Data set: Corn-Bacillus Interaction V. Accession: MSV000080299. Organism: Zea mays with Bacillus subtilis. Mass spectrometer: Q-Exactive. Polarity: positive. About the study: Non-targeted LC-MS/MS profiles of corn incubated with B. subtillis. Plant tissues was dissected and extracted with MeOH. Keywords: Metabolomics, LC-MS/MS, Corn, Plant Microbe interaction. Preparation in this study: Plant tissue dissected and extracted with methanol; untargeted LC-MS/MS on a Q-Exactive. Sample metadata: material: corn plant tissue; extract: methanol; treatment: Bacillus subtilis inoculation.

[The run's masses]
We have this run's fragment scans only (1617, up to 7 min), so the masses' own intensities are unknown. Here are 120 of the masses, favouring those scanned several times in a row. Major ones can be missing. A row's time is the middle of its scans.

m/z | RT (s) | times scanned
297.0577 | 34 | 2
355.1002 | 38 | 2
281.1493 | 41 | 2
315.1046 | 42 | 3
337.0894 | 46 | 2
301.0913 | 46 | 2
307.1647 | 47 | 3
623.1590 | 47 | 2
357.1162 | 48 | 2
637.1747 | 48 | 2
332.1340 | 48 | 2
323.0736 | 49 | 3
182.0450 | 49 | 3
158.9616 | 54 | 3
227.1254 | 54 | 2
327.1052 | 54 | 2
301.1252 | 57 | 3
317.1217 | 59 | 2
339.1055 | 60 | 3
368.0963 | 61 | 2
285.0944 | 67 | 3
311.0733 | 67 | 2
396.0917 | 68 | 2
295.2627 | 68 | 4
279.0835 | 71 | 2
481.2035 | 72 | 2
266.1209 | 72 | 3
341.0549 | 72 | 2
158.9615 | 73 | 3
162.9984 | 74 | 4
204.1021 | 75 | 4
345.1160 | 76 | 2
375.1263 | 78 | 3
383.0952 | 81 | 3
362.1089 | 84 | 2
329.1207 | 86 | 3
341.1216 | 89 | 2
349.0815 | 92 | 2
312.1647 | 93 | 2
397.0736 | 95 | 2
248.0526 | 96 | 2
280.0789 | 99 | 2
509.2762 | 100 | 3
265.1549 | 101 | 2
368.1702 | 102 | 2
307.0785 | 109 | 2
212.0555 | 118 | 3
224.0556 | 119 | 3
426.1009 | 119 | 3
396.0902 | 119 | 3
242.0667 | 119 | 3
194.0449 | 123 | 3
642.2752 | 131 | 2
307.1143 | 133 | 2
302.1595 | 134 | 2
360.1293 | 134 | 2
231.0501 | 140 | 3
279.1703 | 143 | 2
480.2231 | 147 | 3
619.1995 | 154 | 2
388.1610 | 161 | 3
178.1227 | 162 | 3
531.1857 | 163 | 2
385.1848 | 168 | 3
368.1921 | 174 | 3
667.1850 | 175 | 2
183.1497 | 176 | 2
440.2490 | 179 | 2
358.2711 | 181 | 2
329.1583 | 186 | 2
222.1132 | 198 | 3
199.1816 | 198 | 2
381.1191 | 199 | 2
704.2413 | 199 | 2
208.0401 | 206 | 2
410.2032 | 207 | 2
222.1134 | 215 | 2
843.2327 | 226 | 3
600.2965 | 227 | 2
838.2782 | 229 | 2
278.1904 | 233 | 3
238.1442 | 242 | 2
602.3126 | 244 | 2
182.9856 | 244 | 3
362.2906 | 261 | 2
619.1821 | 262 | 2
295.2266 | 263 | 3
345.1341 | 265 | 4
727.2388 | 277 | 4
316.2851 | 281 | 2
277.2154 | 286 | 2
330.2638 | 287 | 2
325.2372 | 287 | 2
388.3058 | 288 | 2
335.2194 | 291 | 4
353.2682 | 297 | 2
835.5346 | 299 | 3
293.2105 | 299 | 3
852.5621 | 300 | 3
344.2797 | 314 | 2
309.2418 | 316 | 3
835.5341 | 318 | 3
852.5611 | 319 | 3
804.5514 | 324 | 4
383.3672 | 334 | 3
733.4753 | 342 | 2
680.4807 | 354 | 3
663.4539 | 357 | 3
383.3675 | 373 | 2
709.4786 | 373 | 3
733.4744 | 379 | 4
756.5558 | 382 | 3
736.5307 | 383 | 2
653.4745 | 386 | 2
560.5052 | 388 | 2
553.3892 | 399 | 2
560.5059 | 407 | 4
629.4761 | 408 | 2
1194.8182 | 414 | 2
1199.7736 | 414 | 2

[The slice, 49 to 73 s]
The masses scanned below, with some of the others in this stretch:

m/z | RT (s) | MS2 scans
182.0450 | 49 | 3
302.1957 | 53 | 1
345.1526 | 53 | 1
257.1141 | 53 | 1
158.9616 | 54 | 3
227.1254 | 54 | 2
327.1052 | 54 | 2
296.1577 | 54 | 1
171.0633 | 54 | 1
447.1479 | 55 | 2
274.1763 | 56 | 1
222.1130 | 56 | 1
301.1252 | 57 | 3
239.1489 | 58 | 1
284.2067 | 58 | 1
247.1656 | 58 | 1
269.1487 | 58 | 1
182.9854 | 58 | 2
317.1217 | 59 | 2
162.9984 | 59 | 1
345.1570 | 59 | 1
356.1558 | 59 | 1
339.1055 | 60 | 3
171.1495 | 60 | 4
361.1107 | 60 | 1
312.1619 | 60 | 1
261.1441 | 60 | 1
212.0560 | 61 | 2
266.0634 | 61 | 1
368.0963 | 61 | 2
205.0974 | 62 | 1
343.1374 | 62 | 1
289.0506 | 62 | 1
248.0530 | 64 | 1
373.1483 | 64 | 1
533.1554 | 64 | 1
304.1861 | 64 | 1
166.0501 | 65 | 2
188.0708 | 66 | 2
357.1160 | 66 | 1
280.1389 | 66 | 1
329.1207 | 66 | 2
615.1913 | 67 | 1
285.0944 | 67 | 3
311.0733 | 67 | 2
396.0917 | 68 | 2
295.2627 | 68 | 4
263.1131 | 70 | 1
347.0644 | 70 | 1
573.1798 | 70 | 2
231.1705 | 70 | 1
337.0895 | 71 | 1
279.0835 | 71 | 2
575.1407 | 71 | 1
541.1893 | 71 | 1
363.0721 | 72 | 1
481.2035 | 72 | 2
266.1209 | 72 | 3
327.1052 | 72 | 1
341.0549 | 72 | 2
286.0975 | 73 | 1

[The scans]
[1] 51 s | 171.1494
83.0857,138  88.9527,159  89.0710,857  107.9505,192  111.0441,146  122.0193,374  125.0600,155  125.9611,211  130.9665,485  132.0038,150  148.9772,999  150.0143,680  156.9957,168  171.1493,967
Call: Tentative composition C9H19N2O+. A better scan would help confirm this. Much of the strong signal is not assigned to this ion.

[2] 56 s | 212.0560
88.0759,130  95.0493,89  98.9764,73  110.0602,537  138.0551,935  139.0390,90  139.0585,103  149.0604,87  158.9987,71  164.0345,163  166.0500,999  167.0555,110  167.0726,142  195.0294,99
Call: [M+H]+ of C9H9NO5, probably DIMBOA, COc1ccc2c(c1)OC(O)C(=O)N2O. Class: Benzoxazines.
Annotated peaks:
- 95.0493: C6H7O+ loss of C3H3NO4
- 110.0602: C6H8NO+ loss of C3H2O4
- 138.0551: C7H8NO2+ loss of C2H2O3
- 139.0390: C7H7O3+ loss of C2H3NO2
- 164.0345: C8H6NO3+ loss of CH4O2
- 166.0500: C8H8NO3+ loss of CH2O2
- 195.0294: C9H7O5+ loss of NH3
Ranked candidates for C9H9NO5 [M+H]+:
- DIMBOA, COc1ccc2c(c1)OC(O)C(=O)N2O 0.77
- not listed 0.23

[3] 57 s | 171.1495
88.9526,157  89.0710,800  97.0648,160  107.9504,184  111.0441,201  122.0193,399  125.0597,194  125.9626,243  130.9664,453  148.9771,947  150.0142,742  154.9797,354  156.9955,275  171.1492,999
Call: Tentative composition C9H19N2O+. A better scan would help confirm this. Much of the strong signal is not assigned to this ion.

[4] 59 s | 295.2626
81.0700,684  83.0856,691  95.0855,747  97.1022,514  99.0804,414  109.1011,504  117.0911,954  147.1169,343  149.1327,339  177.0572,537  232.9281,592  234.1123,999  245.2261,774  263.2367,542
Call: Tentative composition C19H35O2+.
Annotated peaks:
- 81.0700: C6H9+
- 83.0856: C6H11+
- 95.0855: C7H11+
- 97.1022: C7H13+ loss of C12H22O2
- 99.0804: C6H11O+ loss of C13H24O
- 109.1011: C8H13+ loss of C11H22O2
- 117.0911: C6H13O2+ loss of C13H22
- 147.1169: C11H15+
- 149.1327: C11H17+ loss of C8H18O2
- 245.2261: C18H29+
- 263.2367: C18H31O+ loss of CH4O

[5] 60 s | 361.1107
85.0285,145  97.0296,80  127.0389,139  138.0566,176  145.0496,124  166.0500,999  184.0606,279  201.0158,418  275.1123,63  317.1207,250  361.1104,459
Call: Tentative composition C13H22NaO10+. A better scan would help confirm this. Much of the strong signal is not assigned to this ion.

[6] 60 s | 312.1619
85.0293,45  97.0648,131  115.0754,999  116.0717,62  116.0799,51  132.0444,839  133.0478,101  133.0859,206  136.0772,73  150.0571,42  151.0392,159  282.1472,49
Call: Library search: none. Candidate ion formulas, none certain: C16H26NO3S+, score 0.13. Fragments with one fitting formula: 133.0859 C6H13O3+, 115.0754 C6H11O2+, 97.0648 C6H9O+. Often a marker: 133.0859 (polyethylene glycol unit); isomers are possible.

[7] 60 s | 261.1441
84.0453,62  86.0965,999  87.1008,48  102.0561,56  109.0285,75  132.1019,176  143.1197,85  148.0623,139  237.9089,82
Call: [M+H]+ of C11H20N2O5; a weak lead is gamma-Glutamylleucine, CC(C)CC(NC(=O)CCC(N)C(=O)O)C(=O)O or something close to it. A better scan would help confirm this.
Annotated peaks:
- 84.0453: C4H6NO+ loss of C7H15NO4
- 86.0965: C5H12N+ loss of C6H9NO5
- 109.0285: C6H5O2+
- 132.1019: C6H14NO2+ loss of C5H7NO3
- 148.0623: C8H8N2O+•
Ranked candidates for C11H20N2O5 [M+H]+:
- gamma-Glutamylleucine, CC(C)CC(NC(=O)CCC(N)C(=O)O)C(=O)O 0.35
- gamma-Glu-Ile, CCC(C)C(NC(=O)CCC(N)C(=O)O)C(=O)O 0.15
- 2-[[(4S)-4-amino-4-carboxybutanoyl]amino]hexanoic acid, CCCCC(NC(=O)CCC(N)C(=O)O)C(=O)O 0.03
- Glu-Leu, CC(C)CC(NC(=O)C(N)CCC(=O)O)C(=O)O 0.03
- not listed 0.44

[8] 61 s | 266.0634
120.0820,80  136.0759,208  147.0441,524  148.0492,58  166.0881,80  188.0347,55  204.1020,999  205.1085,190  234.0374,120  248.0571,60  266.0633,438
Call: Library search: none. Formula: undetermined. Mass differences fit CH4O to 234.0374. Fragments with one fitting formula: 136.0759 C8H10NO+. Often a marker: 136.0759 (tyrosine immonium); isomers are possible.

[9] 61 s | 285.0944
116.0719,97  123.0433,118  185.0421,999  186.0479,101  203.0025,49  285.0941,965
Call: Ion C11H18NaO7+, likely [M+Na]+ of C11H18O7; structure open. A better scan would help confirm this.
Annotated peaks:
- 123.0433: C7H7O2+
- 185.0421: C6H10NaO5+ loss of C5H8O2
- 285.0941: C11H18NaO7+ (precursor)

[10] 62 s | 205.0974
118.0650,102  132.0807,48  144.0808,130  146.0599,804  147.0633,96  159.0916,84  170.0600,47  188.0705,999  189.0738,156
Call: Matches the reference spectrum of Tryptophan. Formula C11H12N2O2, ion [M+H]+, structure NC(Cc1c[nH]c2ccccc12)C(=O)O. Alternative with the same formula: O=C(O)CNCc1c[nH]c2ccccc12.
Annotated peaks:
- 118.0650: C8H8N+ loss of C3H5NO2
- 132.0807: C9H10N+ loss of C2H3NO2
- 144.0808: C10H10N+ loss of CH3NO2
- 146.0599: C9H8NO+ loss of C2H5NO
- 159.0916: C10H11N2+ loss of CH2O2
- 170.0600: C11H8NO+ loss of H2O + NH3
- 188.0705: C11H10NO2+ loss of NH3

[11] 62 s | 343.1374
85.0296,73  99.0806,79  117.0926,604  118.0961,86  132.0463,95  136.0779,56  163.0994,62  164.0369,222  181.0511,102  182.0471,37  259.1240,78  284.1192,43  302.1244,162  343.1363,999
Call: Tentative composition C14H24NaO8+. This spectrum alone may not be enough to confirm it.

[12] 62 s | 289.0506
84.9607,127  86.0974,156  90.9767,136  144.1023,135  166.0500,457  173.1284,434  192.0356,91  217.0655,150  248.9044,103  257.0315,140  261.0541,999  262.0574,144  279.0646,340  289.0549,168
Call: Probably not a sample metabolite as such: iron adduct ion, FeC14H17O3+. A better scan would help confirm this.

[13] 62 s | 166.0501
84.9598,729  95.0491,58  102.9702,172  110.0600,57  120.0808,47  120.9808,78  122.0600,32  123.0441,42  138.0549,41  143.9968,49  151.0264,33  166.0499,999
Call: Composition C8H8NO3+; not identified further. Possibly formed in the source.

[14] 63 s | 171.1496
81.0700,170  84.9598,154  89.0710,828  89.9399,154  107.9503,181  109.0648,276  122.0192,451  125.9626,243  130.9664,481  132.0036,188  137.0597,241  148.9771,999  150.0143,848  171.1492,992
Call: Tentative composition C9H19N2O+. A better scan would help confirm this. Much of the strong signal is not assigned to this ion.

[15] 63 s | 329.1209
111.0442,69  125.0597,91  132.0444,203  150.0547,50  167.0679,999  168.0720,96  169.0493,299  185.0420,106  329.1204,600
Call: Ion C13H22NaO8+, likely [M+Na]+ of C13H22O8; structure open.
Annotated peaks:
- 111.0442: C6H7O2+
- 125.0597: C7H9O2+
- 167.0679: C7H12NaO3+ loss of C6H10O5
- 169.0493: C8H9O4+
- 185.0420: C6H10NaO5+ loss of C7H12O3
- 329.1204: C13H22NaO8+ (precursor)

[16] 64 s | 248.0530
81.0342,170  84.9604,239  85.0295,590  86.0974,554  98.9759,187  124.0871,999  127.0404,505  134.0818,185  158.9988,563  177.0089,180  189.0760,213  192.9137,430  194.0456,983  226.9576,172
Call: Probably not a sample metabolite as such: iron adduct ion, FeC9H20O2S+.

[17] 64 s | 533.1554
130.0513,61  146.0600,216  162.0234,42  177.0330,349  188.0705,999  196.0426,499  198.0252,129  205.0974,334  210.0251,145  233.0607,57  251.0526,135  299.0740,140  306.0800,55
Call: Ion C20H29N4O11S+, likely [M+H]+ of C20H28N4O11S; structure open. A better scan would help confirm this.
Annotated peaks:
- 146.0600: C9H8NO+
- 188.0705: C11H10NO2+
- 196.0426: C9H10NO2S+
- 198.0252: C4H8NO8+
- 205.0974: C11H13N2O2+
- 210.0251: C5H8NO8+
- 251.0526: C16H11OS+
- 299.0740: C17H15O3S+
- 306.0800: C15H16NO4S+

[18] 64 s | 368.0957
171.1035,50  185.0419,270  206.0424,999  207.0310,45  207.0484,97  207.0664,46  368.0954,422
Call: Tentative composition C14H19NNaO9+. Another ion of the same compound would help confirm this.
Annotated peaks:
- 185.0419: C6H10NaO5+ loss of C8H9NO4
- 206.0424: C8H9NNaO4+ loss of C6H10O5
- 368.0954: C14H19NNaO9+ (precursor)

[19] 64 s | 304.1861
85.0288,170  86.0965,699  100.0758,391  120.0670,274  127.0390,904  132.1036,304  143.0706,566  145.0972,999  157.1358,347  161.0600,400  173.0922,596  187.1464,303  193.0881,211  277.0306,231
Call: Tentative composition C13H26N3O5+. A better scan would help confirm this.
Annotated peaks:
- 85.0288: C4H5O2+
- 86.0965: C5H12N+
- 100.0758: C5H10NO+
- 127.0390: C6H7O3+ loss of C7H19N3O2
- 143.0706: C7H11O3+ loss of C6H15N3O2
- 145.0972: C6H13N2O2+ loss of C7H13NO3
- 161.0600: C10H9O2+
- 173.0922: C7H13N2O3+ loss of C6H13NO2
Ranked candidates for C13H25N3O5 [M+H]+:
- Thr-Leu-Ala, CC(C)CC(NC(=O)C(N)C(C)O)C(=O)NC(C)C(=O)O 0.18
- Thr-Ile-Ala, CCC(C)C(NC(=O)C(N)C(C)O)C(=O)NC(C)C(=O)O 0.08
- not listed 0.74

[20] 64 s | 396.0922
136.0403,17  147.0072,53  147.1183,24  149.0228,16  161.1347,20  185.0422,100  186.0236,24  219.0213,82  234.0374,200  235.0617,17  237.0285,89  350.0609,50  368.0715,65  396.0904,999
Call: Ion C15H19NNaO10+, likely [M+Na]+ of C15H19NO10; structure open. A better scan would help confirm this.
Annotated peaks:
- 136.0403: C7H6NO2+
- 149.0228: C8H5O3+
- 185.0422: C6H10NaO5+
- 186.0236: C3H8NO8+
- 234.0374: C9H9NNaO5+ loss of C6H10O5
- 350.0609: C14H15NaO9+•
- 368.0715: C14H17NaO10+•
- 396.0904: C15H19NNaO10+ (precursor)
Ranked candidates for C15H19NO10 [M+Na]+:
- DIMBOA + O-Hex, COc1ccc2c(c1)OC(OC1OC(CO)C(O)C(O)C1O)C(=O)N2O 0.35
- COC(=O)CC(C=CC(=O)O)=C(C#N)OC1OC(CO)C(O)C(O)C1O 0.05
- not listed 0.60

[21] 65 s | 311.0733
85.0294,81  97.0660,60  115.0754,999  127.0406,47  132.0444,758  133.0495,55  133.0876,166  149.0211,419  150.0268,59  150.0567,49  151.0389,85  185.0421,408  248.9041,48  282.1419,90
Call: Ion C12H16NaO8+, likely [M+Na]+ of C12H16O8; structure open.
Annotated peaks:
- 85.0294: C4H5O2+
- 115.0754: C6H11O2+ loss of C6H5NaO6
- 149.0211: C6H6NaO3+ loss of C6H10O5
- 151.0389: C8H7O3+ loss of C4H9NaO5
- 185.0421: C6H10NaO5+ loss of C6H6O3

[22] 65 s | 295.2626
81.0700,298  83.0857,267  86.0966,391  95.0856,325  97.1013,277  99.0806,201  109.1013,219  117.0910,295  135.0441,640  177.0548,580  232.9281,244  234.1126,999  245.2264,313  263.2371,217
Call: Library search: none. Formula: undetermined. Mass differences fit CH4O to 263.2371. Fragments with one fitting formula: 117.0910 C6H13O2+, 109.1013 C8H13+, 99.0806 C6H11O+, 97.1013 C7H13+, 95.0856 C7H11+, 86.0966 C5H12N+, 83.0857 C6H11+, 81.0700 C6H9+. Often a marker: 86.0966 (leucine or isoleucine immonium); isomers are possible.

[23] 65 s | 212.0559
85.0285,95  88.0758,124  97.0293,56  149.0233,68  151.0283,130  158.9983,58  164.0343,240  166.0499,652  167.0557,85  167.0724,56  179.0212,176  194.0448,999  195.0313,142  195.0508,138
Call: [M+H]+ of C9H9NO5, probably DIMBOA, COc1ccc2c(c1)OC(O)C(=O)N2O. Class: Benzoxazines.
Annotated peaks:
- 85.0285: C4H5O2+ loss of C5H5NO3
- 97.0293: C5H5O2+ loss of C4H5NO3
- 149.0233: C8H5O3+ loss of CH5NO2
- 164.0343: C8H6NO3+ loss of CH4O2
- 166.0499: C8H8NO3+ loss of CH2O2
- 179.0212: C8H5NO4+•
- 194.0448: C9H8NO4+ loss of H2O
Ranked candidates for C9H9NO5 [M+H]+:
- DIMBOA, COc1ccc2c(c1)OC(O)C(=O)N2O 0.77
- not listed 0.23

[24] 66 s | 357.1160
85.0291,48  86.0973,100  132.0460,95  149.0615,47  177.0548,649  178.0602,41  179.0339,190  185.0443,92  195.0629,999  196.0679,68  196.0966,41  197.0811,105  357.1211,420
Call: Ion C14H22NaO9+, likely [M+Na]+ of C14H22O9; structure open.
Annotated peaks:
- 85.0291: C4H5O2+
- 177.0548: C10H9O3+
- 179.0339: C9H7O4+
- 185.0443: C8H9O5+ loss of C6H13NaO4
- 195.0629: C8H12NaO4+ loss of C6H10O5
- 197.0811: C10H13O4+ loss of C4H9NaO5

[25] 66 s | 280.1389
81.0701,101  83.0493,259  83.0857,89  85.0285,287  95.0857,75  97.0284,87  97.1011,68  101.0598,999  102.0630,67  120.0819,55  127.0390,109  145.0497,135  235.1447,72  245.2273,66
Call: Comes out with scan 9, and together they fit one molecule, C11H18O7, as [M+Na]+ there and [M+NH4]+ here. So this ion is probably C11H22NO7+.
Annotated peaks:
- 81.0701: C6H9+ loss of C5H13NO7
- 83.0493: C5H7O+ loss of C6H15NO6
- 83.0857: C6H11+ loss of C5H11NO7
- 85.0285: C4H5O2+ loss of C7H17NO5
- 95.0857: C7H11+ loss of C4H11NO7
- 97.0284: C5H5O2+
- 97.1011: C7H13+ loss of C4H9NO7
- 101.0598: C5H9O2+ loss of C6H13NO5
- 127.0390: C6H7O3+
- 145.0497: C6H9O4+ loss of C5H13NO3

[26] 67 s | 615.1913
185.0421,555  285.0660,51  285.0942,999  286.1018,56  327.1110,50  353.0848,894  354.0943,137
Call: Ion C25H36NaO16+, likely [M+Na]+ of C25H36O16; structure open.
Annotated peaks:
- 185.0421: C6H10NaO5+
- 285.0942: C11H18NaO7+
- 353.0848: C14H18NaO9+
- 354.0943: C16H18O9+•

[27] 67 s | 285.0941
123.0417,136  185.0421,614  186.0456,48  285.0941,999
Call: Tentative composition C11H18NaO7+.
Annotated peaks:
- 123.0417: C5H8NaO2+ loss of C6H10O5
- 185.0421: C6H10NaO5+ loss of C5H8O2
- 285.0941: C11H18NaO7+ (precursor)
Ranked candidates for C11H18O7 [M+Na]+:
- CC(C)=CC(=O)OC1OC(CO)C(O)C(O)C1O 0.12
- CC=C(C)C(=O)OC1OC(CO)C(O)C(O)C1O (in silico) 0.05
- not listed 0.83

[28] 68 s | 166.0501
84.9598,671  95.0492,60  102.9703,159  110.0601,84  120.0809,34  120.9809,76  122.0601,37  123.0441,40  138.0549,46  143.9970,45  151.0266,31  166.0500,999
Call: Composition C8H8NO3+; not identified further. Possibly formed in the source.

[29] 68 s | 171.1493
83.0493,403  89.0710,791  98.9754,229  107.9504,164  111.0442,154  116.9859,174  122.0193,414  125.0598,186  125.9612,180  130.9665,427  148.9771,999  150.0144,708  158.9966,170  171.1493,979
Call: Tentative composition C9H19N2O+. A better scan would help confirm this. Much of the strong signal is not assigned to this ion.

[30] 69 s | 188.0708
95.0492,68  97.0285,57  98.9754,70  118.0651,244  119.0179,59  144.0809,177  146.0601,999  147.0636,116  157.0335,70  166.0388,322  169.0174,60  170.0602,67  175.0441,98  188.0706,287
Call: Appears at about the same time as scan 10, and the two masses fit one molecule, C11H12N2O2, as [M+H]+ there and [M+H-NH3]+ here. The ion is then C11H10NO2+.
Annotated peaks:
- 95.0492: C6H7O+ loss of C5H3NO
- 97.0285: C5H5O2+ loss of C6H5N
- 118.0651: C8H8N+ loss of C3H2O2
- 144.0809: C10H10N+ loss of CO2
- 146.0601: C9H8NO+ loss of C2H2O
- 170.0602: C11H8NO+ loss of H2O
- 188.0706: C11H10NO2+ (precursor)

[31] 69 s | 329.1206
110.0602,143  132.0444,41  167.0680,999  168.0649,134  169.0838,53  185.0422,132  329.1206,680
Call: Ion C13H22NaO8+, likely [M+Na]+ of C13H22O8; structure open.
Annotated peaks:
- 167.0680: C7H12NaO3+ loss of C6H10O5
- 169.0838: C7H14NaO3+ loss of C6H8O5
- 185.0422: C6H10NaO5+ loss of C7H12O3
- 329.1206: C13H22NaO8+ (precursor)

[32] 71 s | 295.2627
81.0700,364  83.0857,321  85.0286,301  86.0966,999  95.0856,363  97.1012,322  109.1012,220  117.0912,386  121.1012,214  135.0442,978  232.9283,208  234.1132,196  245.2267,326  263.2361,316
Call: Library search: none. Formula: undetermined. Mass differences fit CH4O to 263.2361. Fragments with one fitting formula: 121.1012 C9H13+, 117.0912 C6H13O2+, 109.1012 C8H13+, 97.1012 C7H13+, 95.0856 C7H11+, 86.0966 C5H12N+, 85.0286 C4H5O2+, 83.0857 C6H11+, 81.0700 C6H9+. Often a marker: 86.0966 (leucine or isoleucine immonium); isomers are possible.

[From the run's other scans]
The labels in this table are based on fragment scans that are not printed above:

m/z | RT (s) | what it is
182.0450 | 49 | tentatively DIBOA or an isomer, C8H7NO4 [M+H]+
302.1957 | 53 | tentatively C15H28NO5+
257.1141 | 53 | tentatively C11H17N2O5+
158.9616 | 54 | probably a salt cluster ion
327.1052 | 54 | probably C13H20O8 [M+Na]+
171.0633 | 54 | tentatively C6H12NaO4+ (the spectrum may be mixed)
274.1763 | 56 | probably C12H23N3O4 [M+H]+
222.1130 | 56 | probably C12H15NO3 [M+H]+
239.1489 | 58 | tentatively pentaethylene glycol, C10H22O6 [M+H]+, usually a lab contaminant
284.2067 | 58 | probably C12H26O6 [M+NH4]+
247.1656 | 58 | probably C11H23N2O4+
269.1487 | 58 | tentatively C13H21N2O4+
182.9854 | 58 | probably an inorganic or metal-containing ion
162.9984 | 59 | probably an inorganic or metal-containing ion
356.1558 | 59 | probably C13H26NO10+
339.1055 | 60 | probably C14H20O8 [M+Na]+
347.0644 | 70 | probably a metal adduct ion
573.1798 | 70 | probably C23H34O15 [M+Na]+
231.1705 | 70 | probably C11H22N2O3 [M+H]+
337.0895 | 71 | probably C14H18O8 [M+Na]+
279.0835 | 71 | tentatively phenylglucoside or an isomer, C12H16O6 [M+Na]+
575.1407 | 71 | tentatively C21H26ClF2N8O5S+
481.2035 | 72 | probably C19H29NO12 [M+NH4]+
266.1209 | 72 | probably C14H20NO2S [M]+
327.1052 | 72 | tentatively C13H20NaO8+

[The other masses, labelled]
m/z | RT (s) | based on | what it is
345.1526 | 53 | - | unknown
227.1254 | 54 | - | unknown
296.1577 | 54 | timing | probably [M+Na]+ of the molecule that gives 274.1763 (C12H23N3O4)
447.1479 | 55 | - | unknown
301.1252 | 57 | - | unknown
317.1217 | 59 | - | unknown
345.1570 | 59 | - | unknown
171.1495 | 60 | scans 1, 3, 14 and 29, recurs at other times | tentatively C9H19N2O+ (the spectrum may be mixed) (perhaps background, or a peak's tail)
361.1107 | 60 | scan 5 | tentatively C13H22NaO10+ (the spectrum may be mixed)
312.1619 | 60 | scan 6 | unknown
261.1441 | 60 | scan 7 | tentatively gamma-Glutamylleucine or an isomer, C11H20N2O5 [M+H]+
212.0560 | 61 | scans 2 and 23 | likely DIMBOA, C9H9NO5 [M+H]+
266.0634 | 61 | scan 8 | unknown
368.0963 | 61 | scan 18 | tentatively C14H19NNaO9+
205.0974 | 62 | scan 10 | putatively Tryptophan or an isomer, C11H12N2O2 [M+H]+
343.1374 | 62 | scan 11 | tentatively C14H24NaO8+
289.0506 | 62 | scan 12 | probably an iron adduct ion
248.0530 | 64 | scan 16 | probably an iron adduct ion
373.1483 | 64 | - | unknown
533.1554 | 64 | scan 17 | probably C20H28N4O11S [M+H]+
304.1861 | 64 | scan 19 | tentatively C13H26N3O5+
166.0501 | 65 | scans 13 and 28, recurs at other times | probably C8H8NO3+ (perhaps background, or a peak's tail)
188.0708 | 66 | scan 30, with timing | probably [M+H-NH3]+ of the molecule that gives 205.0974 (putatively Tryptophan or an isomer)
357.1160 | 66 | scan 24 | probably C14H22O9 [M+Na]+
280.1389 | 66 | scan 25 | probably C11H18O7 [M+NH4]+
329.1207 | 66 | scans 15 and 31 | probably C13H22O8 [M+Na]+
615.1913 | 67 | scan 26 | probably C25H36O16 [M+Na]+
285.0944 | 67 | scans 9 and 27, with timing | probably [M+Na]+ of the molecule that gives 280.1389 (C11H18O7)
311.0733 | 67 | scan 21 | probably C12H16O8 [M+Na]+
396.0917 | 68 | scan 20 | probably C15H19NO10 [M+Na]+
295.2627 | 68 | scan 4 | tentatively C19H35O2+
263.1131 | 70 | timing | probably [M+H]+ of the molecule that gives 280.1389 (C11H18O7)
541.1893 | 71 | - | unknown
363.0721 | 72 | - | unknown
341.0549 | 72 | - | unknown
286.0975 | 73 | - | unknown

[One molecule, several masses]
- At 56 s, 2 masses probably come from one molecule, C12H23N3O4: 274.1763 [M+H]+ and 296.1577 [M+Na]+.
- At 62 s, 2 masses probably come from one molecule, putatively Tryptophan or an isomer (C11H12N2O2): 205.0974 [M+H]+ and 188.0708 [M+H-NH3]+.
- At 66 s, 3 masses probably come from one molecule, C11H18O7: 280.1389 [M+NH4]+, 263.1131 [M+H]+ and 285.0944 [M+Na]+.